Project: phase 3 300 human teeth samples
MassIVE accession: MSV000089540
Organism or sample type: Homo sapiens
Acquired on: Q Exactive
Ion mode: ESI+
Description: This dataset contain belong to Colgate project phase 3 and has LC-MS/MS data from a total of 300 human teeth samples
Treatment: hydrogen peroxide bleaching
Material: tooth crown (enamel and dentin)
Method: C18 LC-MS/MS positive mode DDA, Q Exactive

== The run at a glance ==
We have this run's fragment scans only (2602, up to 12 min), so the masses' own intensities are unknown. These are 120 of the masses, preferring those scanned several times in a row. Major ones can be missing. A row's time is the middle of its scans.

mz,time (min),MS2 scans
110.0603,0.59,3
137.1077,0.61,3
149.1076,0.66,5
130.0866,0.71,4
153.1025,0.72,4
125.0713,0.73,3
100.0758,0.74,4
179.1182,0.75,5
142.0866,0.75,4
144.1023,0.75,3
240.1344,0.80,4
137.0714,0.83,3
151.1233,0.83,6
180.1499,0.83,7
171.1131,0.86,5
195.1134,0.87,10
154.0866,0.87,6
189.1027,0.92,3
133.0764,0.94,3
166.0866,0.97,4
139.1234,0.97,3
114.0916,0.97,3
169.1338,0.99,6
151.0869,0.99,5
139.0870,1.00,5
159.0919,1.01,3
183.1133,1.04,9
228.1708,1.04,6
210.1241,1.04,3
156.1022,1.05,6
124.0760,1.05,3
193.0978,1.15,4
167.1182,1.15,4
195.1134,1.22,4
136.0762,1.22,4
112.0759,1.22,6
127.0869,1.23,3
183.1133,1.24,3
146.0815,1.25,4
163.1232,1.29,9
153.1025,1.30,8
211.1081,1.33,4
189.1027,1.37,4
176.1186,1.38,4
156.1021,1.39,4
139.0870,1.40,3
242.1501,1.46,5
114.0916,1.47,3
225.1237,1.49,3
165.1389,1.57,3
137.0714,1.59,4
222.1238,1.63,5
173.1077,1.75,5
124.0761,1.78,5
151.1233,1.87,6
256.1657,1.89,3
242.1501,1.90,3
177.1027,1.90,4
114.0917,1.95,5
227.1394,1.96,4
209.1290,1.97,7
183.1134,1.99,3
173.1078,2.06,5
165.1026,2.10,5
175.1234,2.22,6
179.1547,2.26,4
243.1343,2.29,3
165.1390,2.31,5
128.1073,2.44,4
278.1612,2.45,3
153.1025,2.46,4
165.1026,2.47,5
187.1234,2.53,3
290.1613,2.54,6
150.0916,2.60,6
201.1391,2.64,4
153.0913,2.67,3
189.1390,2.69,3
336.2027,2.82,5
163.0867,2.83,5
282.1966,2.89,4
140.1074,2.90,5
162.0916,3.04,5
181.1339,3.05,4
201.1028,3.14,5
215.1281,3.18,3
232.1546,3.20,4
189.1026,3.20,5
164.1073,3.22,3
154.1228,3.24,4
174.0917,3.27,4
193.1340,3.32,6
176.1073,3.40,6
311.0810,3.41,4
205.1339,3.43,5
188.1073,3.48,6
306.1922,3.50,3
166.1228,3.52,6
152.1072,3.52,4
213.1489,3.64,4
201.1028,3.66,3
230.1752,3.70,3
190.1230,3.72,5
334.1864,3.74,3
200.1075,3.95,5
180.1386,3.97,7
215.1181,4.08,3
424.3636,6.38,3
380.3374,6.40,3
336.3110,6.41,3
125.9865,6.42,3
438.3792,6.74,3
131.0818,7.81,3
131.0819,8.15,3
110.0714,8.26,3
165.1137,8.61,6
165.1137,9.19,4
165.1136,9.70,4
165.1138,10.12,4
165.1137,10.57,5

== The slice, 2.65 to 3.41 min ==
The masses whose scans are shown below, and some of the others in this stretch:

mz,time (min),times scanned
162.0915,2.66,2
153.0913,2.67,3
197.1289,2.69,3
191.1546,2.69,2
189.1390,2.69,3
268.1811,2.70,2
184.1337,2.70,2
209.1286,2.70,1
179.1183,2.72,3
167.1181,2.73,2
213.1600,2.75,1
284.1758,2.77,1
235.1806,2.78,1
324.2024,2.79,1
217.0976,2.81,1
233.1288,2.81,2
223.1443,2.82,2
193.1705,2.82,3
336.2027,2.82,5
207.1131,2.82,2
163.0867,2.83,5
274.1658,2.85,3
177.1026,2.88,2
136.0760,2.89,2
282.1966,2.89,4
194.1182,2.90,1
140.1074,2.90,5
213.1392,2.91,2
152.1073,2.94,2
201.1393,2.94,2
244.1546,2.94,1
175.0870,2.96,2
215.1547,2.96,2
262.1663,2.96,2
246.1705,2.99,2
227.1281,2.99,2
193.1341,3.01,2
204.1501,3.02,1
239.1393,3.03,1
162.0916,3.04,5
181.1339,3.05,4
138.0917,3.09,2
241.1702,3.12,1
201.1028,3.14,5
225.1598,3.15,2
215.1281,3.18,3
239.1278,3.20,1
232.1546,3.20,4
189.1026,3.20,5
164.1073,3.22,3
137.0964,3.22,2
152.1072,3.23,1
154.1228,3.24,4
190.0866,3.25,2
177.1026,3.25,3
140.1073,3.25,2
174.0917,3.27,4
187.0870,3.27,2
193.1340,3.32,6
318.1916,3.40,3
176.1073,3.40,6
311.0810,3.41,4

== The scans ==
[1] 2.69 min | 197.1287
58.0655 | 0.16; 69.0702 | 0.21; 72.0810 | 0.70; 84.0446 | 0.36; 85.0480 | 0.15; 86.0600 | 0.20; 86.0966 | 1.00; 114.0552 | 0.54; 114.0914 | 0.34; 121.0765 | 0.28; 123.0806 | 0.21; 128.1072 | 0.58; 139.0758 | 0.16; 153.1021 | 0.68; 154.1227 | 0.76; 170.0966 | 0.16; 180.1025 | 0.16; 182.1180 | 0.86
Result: Tentative composition C10H17N2O2+.
Fragment ions:
- 58.0655 C3H8N+
- 69.0702 C5H9+
- 72.0810 C4H10N+
- 84.0446 C4H6NO+
- 86.0600 C4H8NO+
- 86.0966 C5H12N+
- 114.0552 C5H8NO2+
- 114.0914 C6H12NO+
- 121.0765 C7H9N2+
- 123.0806 C8H11O+
- 128.1072 C7H14NO+
- 139.0758 C8H11O2+
- 153.1021 C8H13N2O+
- 154.1227 C9H16NO+
- 180.1025 C10H14NO2+

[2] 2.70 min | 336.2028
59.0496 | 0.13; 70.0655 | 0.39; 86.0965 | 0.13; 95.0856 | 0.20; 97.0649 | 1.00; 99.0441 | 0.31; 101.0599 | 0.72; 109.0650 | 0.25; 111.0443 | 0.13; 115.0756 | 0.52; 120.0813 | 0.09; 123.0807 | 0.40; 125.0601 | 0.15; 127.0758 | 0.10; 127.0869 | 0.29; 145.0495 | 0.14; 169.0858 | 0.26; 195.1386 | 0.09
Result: Composition C15H30NO7+; not identified further.
Fragment ions:
- 59.0496 C3H7O+
- 95.0856 C7H11+
- 97.0649 C6H9O+
- 99.0441 C5H7O2+
- 101.0599 C5H9O2+
- 109.0650 C7H9O+
- 111.0443 C6H7O2+
- 115.0756 C6H11O2+
- 123.0807 C8H11O+
- 125.0601 C7H9O2+
- 127.0758 C7H11O2+
- 145.0495 C6H9O4+
- 169.0858 C9H13O3+
- 195.1386 C12H19O2+

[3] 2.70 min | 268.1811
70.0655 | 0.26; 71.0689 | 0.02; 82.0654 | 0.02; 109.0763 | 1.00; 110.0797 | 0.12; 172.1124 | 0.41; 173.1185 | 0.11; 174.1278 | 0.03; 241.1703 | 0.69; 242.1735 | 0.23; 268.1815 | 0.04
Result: Composition C17H22N3+; not identified further.
Fragment ions:
- 70.0655 C4H8N+
- 109.0763 C6H9N2+
- 172.1124 C12H14N+
- 241.1703 C16H21N2+
- 268.1815 C17H22N3+ (precursor)

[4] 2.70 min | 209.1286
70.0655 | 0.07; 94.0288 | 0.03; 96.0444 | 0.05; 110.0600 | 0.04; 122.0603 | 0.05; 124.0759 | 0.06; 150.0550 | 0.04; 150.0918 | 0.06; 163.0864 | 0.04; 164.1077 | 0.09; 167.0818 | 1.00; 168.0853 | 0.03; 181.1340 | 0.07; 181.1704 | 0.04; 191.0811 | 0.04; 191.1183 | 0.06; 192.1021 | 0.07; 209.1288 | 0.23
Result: Composition C11H17N2O2+; not identified further.
Fragment ions:
- 70.0655 C4H8N+
- 96.0444 C5H6NO+
- 122.0603 C7H8NO+
- 124.0759 C7H10NO+
- 150.0918 C9H12NO+
- 164.1077 C10H14NO+
- 167.0818 C8H11N2O2+
- 181.1340 C10H17N2O+
- 191.1183 C11H15N2O+
- 192.1021 C11H14NO2+
- 209.1288 C11H17N2O2+ (precursor)

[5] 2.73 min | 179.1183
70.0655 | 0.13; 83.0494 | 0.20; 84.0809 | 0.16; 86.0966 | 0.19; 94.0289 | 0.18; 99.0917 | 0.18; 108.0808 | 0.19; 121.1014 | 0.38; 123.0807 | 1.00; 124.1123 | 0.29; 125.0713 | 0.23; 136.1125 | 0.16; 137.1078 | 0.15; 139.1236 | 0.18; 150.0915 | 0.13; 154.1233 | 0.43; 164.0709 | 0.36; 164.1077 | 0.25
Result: Composition C10H15N2O+; not identified further.
Fragment ions:
- 70.0655 C4H8N+
- 83.0494 C5H7O+
- 84.0809 C5H10N+
- 86.0966 C5H12N+
- 94.0289 C5H4NO+
- 99.0917 C5H11N2+
- 108.0808 C7H10N+
- 121.1014 C9H13+
- 123.0807 C8H11O+
- 124.1123 C8H14N+
- 125.0713 C6H9N2O+
- 136.1125 C9H14N+
- 137.1078 C8H13N2+
- 150.0915 C9H12NO+

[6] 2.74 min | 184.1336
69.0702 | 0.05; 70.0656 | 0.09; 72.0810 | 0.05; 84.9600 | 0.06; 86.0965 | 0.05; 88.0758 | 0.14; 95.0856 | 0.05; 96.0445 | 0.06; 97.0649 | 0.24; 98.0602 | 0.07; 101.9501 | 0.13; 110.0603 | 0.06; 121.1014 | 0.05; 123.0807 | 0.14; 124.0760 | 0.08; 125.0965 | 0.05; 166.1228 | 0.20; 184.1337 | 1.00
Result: Composition C10H18NO2+; not identified further.
Fragment ions:
- 69.0702 C5H9+
- 70.0656 C4H8N+
- 72.0810 C4H10N+
- 86.0965 C5H12N+
- 88.0758 C4H10NO+
- 95.0856 C7H11+
- 96.0445 C5H6NO+
- 97.0649 C6H9O+
- 98.0602 C5H8NO+
- 110.0603 C6H8NO+
- 121.1014 C9H13+
- 123.0807 C8H11O+
- 124.0760 C7H10NO+
- 125.0965 C8H13O+
- 166.1228 C10H16NO+
- 184.1337 C10H18NO2+ (precursor)

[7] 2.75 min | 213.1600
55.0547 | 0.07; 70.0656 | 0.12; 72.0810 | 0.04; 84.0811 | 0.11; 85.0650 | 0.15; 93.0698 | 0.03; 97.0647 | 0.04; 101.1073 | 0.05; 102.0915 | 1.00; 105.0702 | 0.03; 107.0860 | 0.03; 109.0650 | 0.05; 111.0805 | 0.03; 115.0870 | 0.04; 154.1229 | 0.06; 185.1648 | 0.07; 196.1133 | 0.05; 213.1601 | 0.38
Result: Composition C11H21N2O2+; not identified further.
Fragment ions:
- 55.0547 C4H7+
- 70.0656 C4H8N+
- 84.0811 C5H10N+
- 85.0650 C5H9O+
- 101.1073 C5H13N2+
- 102.0915 C5H12NO+
- 109.0650 C7H9O+
- 154.1229 C9H16NO+
- 185.1648 C10H21N2O+
- 213.1601 C11H21N2O2+ (precursor)

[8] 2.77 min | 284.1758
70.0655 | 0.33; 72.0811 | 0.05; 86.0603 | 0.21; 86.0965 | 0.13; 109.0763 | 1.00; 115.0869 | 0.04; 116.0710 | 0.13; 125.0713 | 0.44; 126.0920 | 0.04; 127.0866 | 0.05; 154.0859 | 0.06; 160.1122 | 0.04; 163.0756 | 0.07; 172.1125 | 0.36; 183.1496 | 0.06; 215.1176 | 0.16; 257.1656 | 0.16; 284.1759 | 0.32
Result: Tentative composition C17H22N3O+. Another ion of the same compound would help confirm this.
Fragment ions:
- 70.0655 C4H8N+
- 72.0811 C4H10N+
- 86.0603 C4H8NO+
- 86.0965 C5H12N+
- 109.0763 C6H9N2+
- 125.0713 C6H9N2O+
- 126.0920 C7H12NO+
- 127.0866 C6H11N2O+
- 172.1125 C12H14N+
- 215.1176 C13H15N2O+
- 257.1656 C16H21N2O+
- 284.1759 C17H22N3O+ (precursor)

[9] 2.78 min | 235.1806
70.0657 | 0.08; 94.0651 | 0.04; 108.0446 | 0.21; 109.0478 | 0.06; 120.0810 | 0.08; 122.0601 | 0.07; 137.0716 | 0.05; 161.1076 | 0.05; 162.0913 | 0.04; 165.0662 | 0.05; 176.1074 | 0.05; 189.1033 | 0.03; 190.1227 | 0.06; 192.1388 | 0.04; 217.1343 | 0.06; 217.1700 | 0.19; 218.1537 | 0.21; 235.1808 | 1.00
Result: Likely formula C14H22N2O ([M+H]+, ion C14H23N2O+).
Fragment ions:
- 70.0657 C4H8N+
- 94.0651 C6H8N+
- 108.0446 C6H6NO+
- 120.0810 C8H10N+
- 122.0601 C7H8NO+
- 137.0716 C7H9N2O+
- 161.1076 C10H13N2+
- 162.0913 C10H12NO+
- 176.1074 C11H14NO+
- 190.1227 C12H16NO+
- 192.1388 C12H18NO+
- 217.1700 C14H21N2+
- 218.1537 C14H20NO+
- 235.1808 C14H23N2O+ (precursor)

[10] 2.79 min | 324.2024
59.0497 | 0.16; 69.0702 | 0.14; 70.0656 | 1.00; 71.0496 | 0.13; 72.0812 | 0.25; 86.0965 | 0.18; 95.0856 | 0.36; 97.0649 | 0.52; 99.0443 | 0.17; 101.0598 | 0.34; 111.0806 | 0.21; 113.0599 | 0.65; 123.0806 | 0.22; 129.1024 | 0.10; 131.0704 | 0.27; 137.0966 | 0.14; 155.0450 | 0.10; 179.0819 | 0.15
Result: Composition C14H30NO7+; not identified further.
Fragment ions:
- 59.0497 C3H7O+
- 69.0702 C5H9+
- 71.0496 C4H7O+
- 95.0856 C7H11+
- 97.0649 C6H9O+
- 99.0443 C5H7O2+
- 101.0598 C5H9O2+
- 111.0806 C7H11O+
- 113.0599 C6H9O2+
- 123.0806 C8H11O+
- 131.0704 C6H11O3+
- 137.0966 C9H13O+

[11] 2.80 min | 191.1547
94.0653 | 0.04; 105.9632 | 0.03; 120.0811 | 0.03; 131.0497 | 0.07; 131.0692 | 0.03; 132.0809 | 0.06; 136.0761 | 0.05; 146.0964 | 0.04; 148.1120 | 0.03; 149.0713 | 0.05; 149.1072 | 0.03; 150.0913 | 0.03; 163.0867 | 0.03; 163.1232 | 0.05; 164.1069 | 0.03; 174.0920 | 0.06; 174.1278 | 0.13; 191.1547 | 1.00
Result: Composition C12H19N2+; not identified further.
Fragment ions:
- 94.0653 C6H8N+
- 120.0811 C8H10N+
- 132.0809 C9H10N+
- 146.0964 C10H12N+
- 148.1120 C10H14N+
- 149.1072 C9H13N2+
- 163.1232 C10H15N2+
- 174.1278 C12H16N+
- 191.1547 C12H19N2+ (precursor)

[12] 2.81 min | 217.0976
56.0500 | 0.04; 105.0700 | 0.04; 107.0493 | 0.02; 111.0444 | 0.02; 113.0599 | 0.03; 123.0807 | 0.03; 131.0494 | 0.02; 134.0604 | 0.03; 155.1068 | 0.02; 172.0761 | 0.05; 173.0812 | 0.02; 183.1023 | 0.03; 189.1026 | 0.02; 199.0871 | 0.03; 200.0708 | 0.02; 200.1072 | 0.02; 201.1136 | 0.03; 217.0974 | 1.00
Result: Likely formula C12H12N2O2 ([M+H]+, ion C12H13N2O2+).
Fragment ions:
- 56.0500 C3H6N+
- 105.0700 C8H9+
- 107.0493 C7H7O+
- 111.0444 C6H7O2+
- 113.0599 C6H9O2+
- 123.0807 C8H11O+
- 131.0494 C9H7O+
- 134.0604 C8H8NO+
- 172.0761 C11H10NO+
- 189.1026 C11H13N2O+
- 199.0871 C12H11N2O+
- 200.0708 C12H10NO2+
- 217.0974 C12H13N2O2+ (precursor)

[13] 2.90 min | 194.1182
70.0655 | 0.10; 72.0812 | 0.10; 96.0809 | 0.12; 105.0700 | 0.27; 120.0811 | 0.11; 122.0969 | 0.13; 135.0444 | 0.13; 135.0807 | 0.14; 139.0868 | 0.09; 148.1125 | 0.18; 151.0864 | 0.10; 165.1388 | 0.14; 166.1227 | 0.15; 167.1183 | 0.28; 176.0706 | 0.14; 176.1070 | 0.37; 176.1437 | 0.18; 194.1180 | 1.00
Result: Composition C11H16NO2+; not identified further.
Fragment ions:
- 70.0655 C4H8N+
- 72.0812 C4H10N+
- 96.0809 C6H10N+
- 105.0700 C8H9+
- 120.0811 C8H10N+
- 122.0969 C8H12N+
- 135.0444 C8H7O2+
- 135.0807 C9H11O+
- 148.1125 C10H14N+
- 166.1227 C10H16NO+
- 176.1070 C11H14NO+
- 194.1180 C11H16NO2+ (precursor)

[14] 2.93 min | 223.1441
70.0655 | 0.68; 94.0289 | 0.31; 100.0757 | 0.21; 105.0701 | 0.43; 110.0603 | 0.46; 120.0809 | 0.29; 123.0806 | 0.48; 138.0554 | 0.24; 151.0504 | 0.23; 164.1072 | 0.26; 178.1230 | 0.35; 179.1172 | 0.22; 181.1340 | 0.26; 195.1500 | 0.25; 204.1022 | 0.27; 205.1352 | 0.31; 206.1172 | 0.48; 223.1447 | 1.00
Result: Composition C12H19N2O2+; not identified further.
Fragment ions:
- 70.0655 C4H8N+
- 94.0289 C5H4NO+
- 100.0757 C5H10NO+
- 105.0701 C8H9+
- 110.0603 C6H8NO+
- 120.0809 C8H10N+
- 123.0806 C8H11O+
- 138.0554 C7H8NO2+
- 151.0504 C7H7N2O2+
- 164.1072 C10H14NO+
- 178.1230 C11H16NO+
- 181.1340 C10H17N2O+
- 195.1500 C11H19N2O+
- 206.1172 C12H16NO2+
- 223.1447 C12H19N2O2+ (precursor)

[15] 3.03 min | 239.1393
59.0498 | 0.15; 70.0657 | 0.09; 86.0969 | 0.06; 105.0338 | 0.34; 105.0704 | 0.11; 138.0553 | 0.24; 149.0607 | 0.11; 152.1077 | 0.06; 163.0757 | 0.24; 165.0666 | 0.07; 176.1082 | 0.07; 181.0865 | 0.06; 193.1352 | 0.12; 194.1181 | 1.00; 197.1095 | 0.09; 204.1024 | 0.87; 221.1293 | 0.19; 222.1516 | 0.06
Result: Composition C12H19N2O3+; not identified further.
Fragment ions:
- 59.0498 C3H7O+
- 70.0657 C4H8N+
- 86.0969 C5H12N+
- 105.0338 C7H5O+
- 105.0704 C8H9+
- 138.0553 C7H8NO2+
- 149.0607 C9H9O2+
- 152.1077 C9H14NO+
- 163.0757 C10H11O2+
- 165.0666 C8H9N2O2+
- 176.1082 C11H14NO+
- 181.0865 C10H13O3+
- 194.1181 C11H16NO2+
- 204.1024 C12H14NO2+
- 221.1293 C12H17N2O2+

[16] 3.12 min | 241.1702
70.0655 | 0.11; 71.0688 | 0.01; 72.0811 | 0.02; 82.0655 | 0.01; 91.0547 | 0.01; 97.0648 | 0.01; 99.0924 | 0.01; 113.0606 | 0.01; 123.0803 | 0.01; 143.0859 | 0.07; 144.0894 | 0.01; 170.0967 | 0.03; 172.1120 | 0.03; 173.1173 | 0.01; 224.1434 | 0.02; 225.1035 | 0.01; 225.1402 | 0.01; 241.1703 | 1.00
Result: Likely formula C16H20N2 ([M+H]+, ion C16H21N2+).
Fragment ions:
- 70.0655 C4H8N+
- 72.0811 C4H10N+
- 82.0655 C5H8N+
- 91.0547 C7H7+
- 99.0924 C5H11N2+
- 143.0859 C11H11+
- 170.0967 C12H12N+
- 172.1120 C12H14N+
- 224.1434 C16H18N+
- 241.1703 C16H21N2+ (precursor)

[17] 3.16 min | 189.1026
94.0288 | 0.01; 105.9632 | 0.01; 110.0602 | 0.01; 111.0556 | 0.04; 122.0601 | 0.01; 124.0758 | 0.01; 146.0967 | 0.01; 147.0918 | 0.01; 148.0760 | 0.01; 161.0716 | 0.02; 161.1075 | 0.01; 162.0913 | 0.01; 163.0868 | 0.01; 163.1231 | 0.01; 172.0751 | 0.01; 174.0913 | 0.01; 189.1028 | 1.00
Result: Composition C11H13N2O+; not identified further.
Fragment ions:
- 94.0288 C5H4NO+
- 110.0602 C6H8NO+
- 111.0556 C5H7N2O+
- 122.0601 C7H8NO+
- 124.0758 C7H10NO+
- 146.0967 C10H12N+
- 147.0918 C9H11N2+
- 148.0760 C9H10NO+
- 161.0716 C9H9N2O+
- 161.1075 C10H13N2+
- 162.0913 C10H12NO+
- 163.0868 C9H11N2O+
- 172.0751 C11H10NO+
- 189.1028 C11H13N2O+ (precursor)

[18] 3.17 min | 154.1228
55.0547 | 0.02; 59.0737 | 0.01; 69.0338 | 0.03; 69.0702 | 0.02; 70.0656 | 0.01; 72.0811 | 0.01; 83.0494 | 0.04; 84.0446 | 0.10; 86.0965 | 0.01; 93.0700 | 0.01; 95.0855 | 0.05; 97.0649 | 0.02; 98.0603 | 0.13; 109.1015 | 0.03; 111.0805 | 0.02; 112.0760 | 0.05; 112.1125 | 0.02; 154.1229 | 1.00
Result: Composition C9H16NO+; not identified further.
Fragment ions:
- 55.0547 C4H7+
- 69.0338 C4H5O+
- 69.0702 C5H9+
- 70.0656 C4H8N+
- 72.0811 C4H10N+
- 83.0494 C5H7O+
- 84.0446 C4H6NO+
- 86.0965 C5H12N+
- 93.0700 C7H9+
- 95.0855 C7H11+
- 97.0649 C6H9O+
- 98.0603 C5H8NO+
- 109.1015 C8H13+
- 111.0805 C7H11O+
- 112.0760 C6H10NO+
- 112.1125 C7H14N+
- 154.1229 C9H16NO+ (precursor)

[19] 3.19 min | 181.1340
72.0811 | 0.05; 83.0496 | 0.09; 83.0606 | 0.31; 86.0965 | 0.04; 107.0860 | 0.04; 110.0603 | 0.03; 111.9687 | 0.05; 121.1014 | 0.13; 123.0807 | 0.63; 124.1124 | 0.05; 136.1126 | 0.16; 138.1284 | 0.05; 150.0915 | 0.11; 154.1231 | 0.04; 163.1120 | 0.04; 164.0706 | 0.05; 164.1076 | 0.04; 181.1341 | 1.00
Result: Composition C10H17N2O+; not identified further.
Fragment ions:
- 72.0811 C4H10N+
- 83.0496 C5H7O+
- 83.0606 C4H7N2+
- 86.0965 C5H12N+
- 107.0860 C8H11+
- 110.0603 C6H8NO+
- 121.1014 C9H13+
- 123.0807 C8H11O+
- 124.1124 C8H14N+
- 136.1126 C9H14N+
- 138.1284 C9H16N+
- 150.0915 C9H12NO+
- 154.1231 C9H16NO+
- 164.1076 C10H14NO+
- 181.1341 C10H17N2O+ (precursor)

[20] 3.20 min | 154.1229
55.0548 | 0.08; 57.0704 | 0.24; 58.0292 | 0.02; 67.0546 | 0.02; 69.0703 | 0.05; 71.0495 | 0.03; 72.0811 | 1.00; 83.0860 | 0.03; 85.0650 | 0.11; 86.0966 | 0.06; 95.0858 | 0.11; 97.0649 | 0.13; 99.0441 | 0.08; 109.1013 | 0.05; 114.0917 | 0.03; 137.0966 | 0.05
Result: Composition C9H16NO+; not identified further.
Fragment ions:
- 55.0548 C4H7+
- 57.0704 C4H9+
- 69.0703 C5H9+
- 72.0811 C4H10N+
- 85.0650 C5H9O+
- 86.0966 C5H12N+
- 95.0858 C7H11+
- 97.0649 C6H9O+
- 109.1013 C8H13+
- 137.0966 C9H13O+

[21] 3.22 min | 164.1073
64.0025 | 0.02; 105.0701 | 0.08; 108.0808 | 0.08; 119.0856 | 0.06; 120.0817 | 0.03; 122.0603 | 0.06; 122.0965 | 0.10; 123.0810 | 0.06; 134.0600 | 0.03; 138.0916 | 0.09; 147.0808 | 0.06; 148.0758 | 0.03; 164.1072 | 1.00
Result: Composition C10H14NO+; not identified further.
Fragment ions:
- 105.0701 C8H9+
- 108.0808 C7H10N+
- 119.0856 C9H11+
- 120.0817 C8H10N+
- 122.0603 C7H8NO+
- 122.0965 C8H12N+
- 123.0810 C8H11O+
- 134.0600 C8H8NO+
- 138.0916 C8H12NO+
- 147.0808 C10H11O+
- 148.0758 C9H10NO+
- 164.1072 C10H14NO+ (precursor)

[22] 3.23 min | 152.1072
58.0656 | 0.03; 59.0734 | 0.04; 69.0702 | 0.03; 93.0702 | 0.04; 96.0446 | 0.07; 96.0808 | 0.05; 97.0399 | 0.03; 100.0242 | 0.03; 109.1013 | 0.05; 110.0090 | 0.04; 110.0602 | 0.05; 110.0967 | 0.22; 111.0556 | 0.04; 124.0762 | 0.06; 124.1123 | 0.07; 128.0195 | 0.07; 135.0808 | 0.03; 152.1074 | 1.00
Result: Composition C9H14NO+; not identified further.
Fragment ions:
- 58.0656 C3H8N+
- 69.0702 C5H9+
- 93.0702 C7H9+
- 96.0446 C5H6NO+
- 96.0808 C6H10N+
- 109.1013 C8H13+
- 110.0602 C6H8NO+
- 110.0967 C7H12N+
- 124.0762 C7H10NO+
- 124.1123 C8H14N+
- 135.0808 C9H11O+
- 152.1074 C9H14NO+ (precursor)

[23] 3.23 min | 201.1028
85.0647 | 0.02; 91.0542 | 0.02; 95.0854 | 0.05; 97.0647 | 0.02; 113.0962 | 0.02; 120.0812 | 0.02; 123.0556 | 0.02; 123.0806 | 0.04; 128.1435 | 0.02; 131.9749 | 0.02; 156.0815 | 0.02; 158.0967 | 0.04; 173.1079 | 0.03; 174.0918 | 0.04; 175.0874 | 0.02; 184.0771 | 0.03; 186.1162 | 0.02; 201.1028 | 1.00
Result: C12H13N2O+ fits the precursor's mass; [M+H]+ of C12H12N2O. Structure not assigned.
Fragment ions:
- 85.0647 C5H9O+
- 91.0542 C7H7+
- 97.0647 C6H9O+
- 120.0812 C8H10N+
- 123.0556 C6H7N2O+
- 123.0806 C8H11O+
- 156.0815 C11H10N+
- 158.0967 C11H12N+
- 173.1079 C11H13N2+
- 174.0918 C11H12NO+
- 175.0874 C10H11N2O+
- 201.1028 C12H13N2O+ (precursor)

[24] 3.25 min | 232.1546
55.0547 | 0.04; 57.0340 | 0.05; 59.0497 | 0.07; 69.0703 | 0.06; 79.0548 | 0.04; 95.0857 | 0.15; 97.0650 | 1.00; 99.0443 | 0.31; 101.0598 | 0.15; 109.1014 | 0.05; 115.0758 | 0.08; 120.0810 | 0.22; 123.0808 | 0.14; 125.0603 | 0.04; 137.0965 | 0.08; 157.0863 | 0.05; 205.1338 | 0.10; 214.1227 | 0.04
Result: Composition C11H22NO4+; not identified further.
Fragment ions:
- 57.0340 C3H5O+
- 59.0497 C3H7O+
- 69.0703 C5H9+
- 79.0548 C6H7+
- 95.0857 C7H11+
- 97.0650 C6H9O+
- 99.0443 C5H7O2+
- 101.0598 C5H9O2+
- 109.1014 C8H13+
- 115.0758 C6H11O2+
- 123.0808 C8H11O+
- 125.0603 C7H9O2+
- 137.0965 C9H13O+
- 157.0863 C8H13O3+

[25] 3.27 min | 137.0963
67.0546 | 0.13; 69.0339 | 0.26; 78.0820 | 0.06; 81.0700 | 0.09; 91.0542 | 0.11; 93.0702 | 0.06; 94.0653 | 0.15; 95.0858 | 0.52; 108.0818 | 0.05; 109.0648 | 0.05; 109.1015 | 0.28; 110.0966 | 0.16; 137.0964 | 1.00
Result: Composition C9H13O+; not identified further.
Fragment ions:
- 67.0546 C5H7+
- 69.0339 C4H5O+
- 81.0700 C6H9+
- 91.0542 C7H7+
- 93.0702 C7H9+
- 95.0858 C7H11+
- 109.0648 C7H9O+
- 109.1015 C8H13+
- 137.0964 C9H13O+ (precursor)
Possible structures for C9H12O [M+H]+ (probability):
- 0.05 4-Ethyl-2-methylphenol, CCc1ccc(O)c(C)c1
- 0.04 2-Ethyl-6-methylphenol, CCc1cccc(C)c1O
- 0.04 Cc1ccc(C(C)O)cc1
- 0.03 2-Ethyl-4-methylphenol, CCc1cc(C)ccc1O
- 0.84 not listed

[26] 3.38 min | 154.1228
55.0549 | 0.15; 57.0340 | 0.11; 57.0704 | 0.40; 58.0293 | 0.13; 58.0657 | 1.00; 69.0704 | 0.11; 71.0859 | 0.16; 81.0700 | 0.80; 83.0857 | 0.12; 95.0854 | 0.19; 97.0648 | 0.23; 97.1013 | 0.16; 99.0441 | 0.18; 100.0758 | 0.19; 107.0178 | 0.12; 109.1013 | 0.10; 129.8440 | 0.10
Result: Composition C9H16NO+; not identified further.
Fragment ions:
- 55.0549 C4H7+
- 57.0340 C3H5O+
- 57.0704 C4H9+
- 58.0293 C2H4NO+
- 58.0657 C3H8N+
- 69.0704 C5H9+
- 71.0859 C5H11+
- 81.0700 C6H9+
- 83.0857 C6H11+
- 95.0854 C7H11+
- 97.0648 C6H9O+
- 97.1013 C7H13+
- 100.0758 C5H10NO+
- 109.1013 C8H13+

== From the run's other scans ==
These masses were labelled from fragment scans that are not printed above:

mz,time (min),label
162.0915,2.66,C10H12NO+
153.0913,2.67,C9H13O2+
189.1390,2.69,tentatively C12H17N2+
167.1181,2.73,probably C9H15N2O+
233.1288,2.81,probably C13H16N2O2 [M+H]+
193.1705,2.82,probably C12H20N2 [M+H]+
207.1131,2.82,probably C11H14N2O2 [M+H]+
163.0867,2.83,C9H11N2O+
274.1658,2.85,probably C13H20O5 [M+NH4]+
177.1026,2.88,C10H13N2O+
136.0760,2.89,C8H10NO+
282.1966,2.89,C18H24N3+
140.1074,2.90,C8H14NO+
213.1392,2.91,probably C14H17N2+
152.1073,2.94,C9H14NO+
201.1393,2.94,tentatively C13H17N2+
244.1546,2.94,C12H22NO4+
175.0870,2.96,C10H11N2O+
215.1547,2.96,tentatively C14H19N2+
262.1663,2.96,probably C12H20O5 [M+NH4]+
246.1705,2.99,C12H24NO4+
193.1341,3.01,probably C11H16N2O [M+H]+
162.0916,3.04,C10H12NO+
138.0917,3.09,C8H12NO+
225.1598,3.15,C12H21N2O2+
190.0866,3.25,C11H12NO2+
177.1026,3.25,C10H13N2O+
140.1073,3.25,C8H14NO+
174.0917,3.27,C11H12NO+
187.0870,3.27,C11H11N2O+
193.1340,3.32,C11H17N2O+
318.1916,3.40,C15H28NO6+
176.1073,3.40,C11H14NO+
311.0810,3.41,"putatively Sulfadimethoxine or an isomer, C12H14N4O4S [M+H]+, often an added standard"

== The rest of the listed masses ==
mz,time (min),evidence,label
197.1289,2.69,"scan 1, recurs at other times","tentatively C10H17N2O2+ (perhaps background, or a peak's tail)"
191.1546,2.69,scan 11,C12H19N2+
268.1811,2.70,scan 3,C17H22N3+
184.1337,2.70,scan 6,C10H18NO2+
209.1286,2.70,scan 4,C11H17N2O2+
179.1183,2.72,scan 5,C10H15N2O+
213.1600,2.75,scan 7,C11H21N2O2+
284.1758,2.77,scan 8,tentatively C17H22N3O+
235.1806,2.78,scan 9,probably C14H22N2O [M+H]+
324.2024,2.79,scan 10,C14H30NO7+
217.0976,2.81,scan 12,probably C12H12N2O2 [M+H]+
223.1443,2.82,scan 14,C12H19N2O2+
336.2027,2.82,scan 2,C15H30NO7+
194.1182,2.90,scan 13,C11H16NO2+
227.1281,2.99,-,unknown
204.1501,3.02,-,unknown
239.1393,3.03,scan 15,C12H19N2O3+
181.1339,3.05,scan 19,C10H17N2O+
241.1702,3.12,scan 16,probably C16H20N2 [M+H]+
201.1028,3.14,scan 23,probably C12H12N2O [M+H]+
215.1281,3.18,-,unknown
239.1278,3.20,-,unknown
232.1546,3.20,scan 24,C11H22NO4+
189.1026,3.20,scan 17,C11H13N2O+
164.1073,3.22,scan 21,C10H14NO+
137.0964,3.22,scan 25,C9H13O+
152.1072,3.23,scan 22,C9H14NO+
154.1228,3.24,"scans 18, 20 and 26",C9H16NO+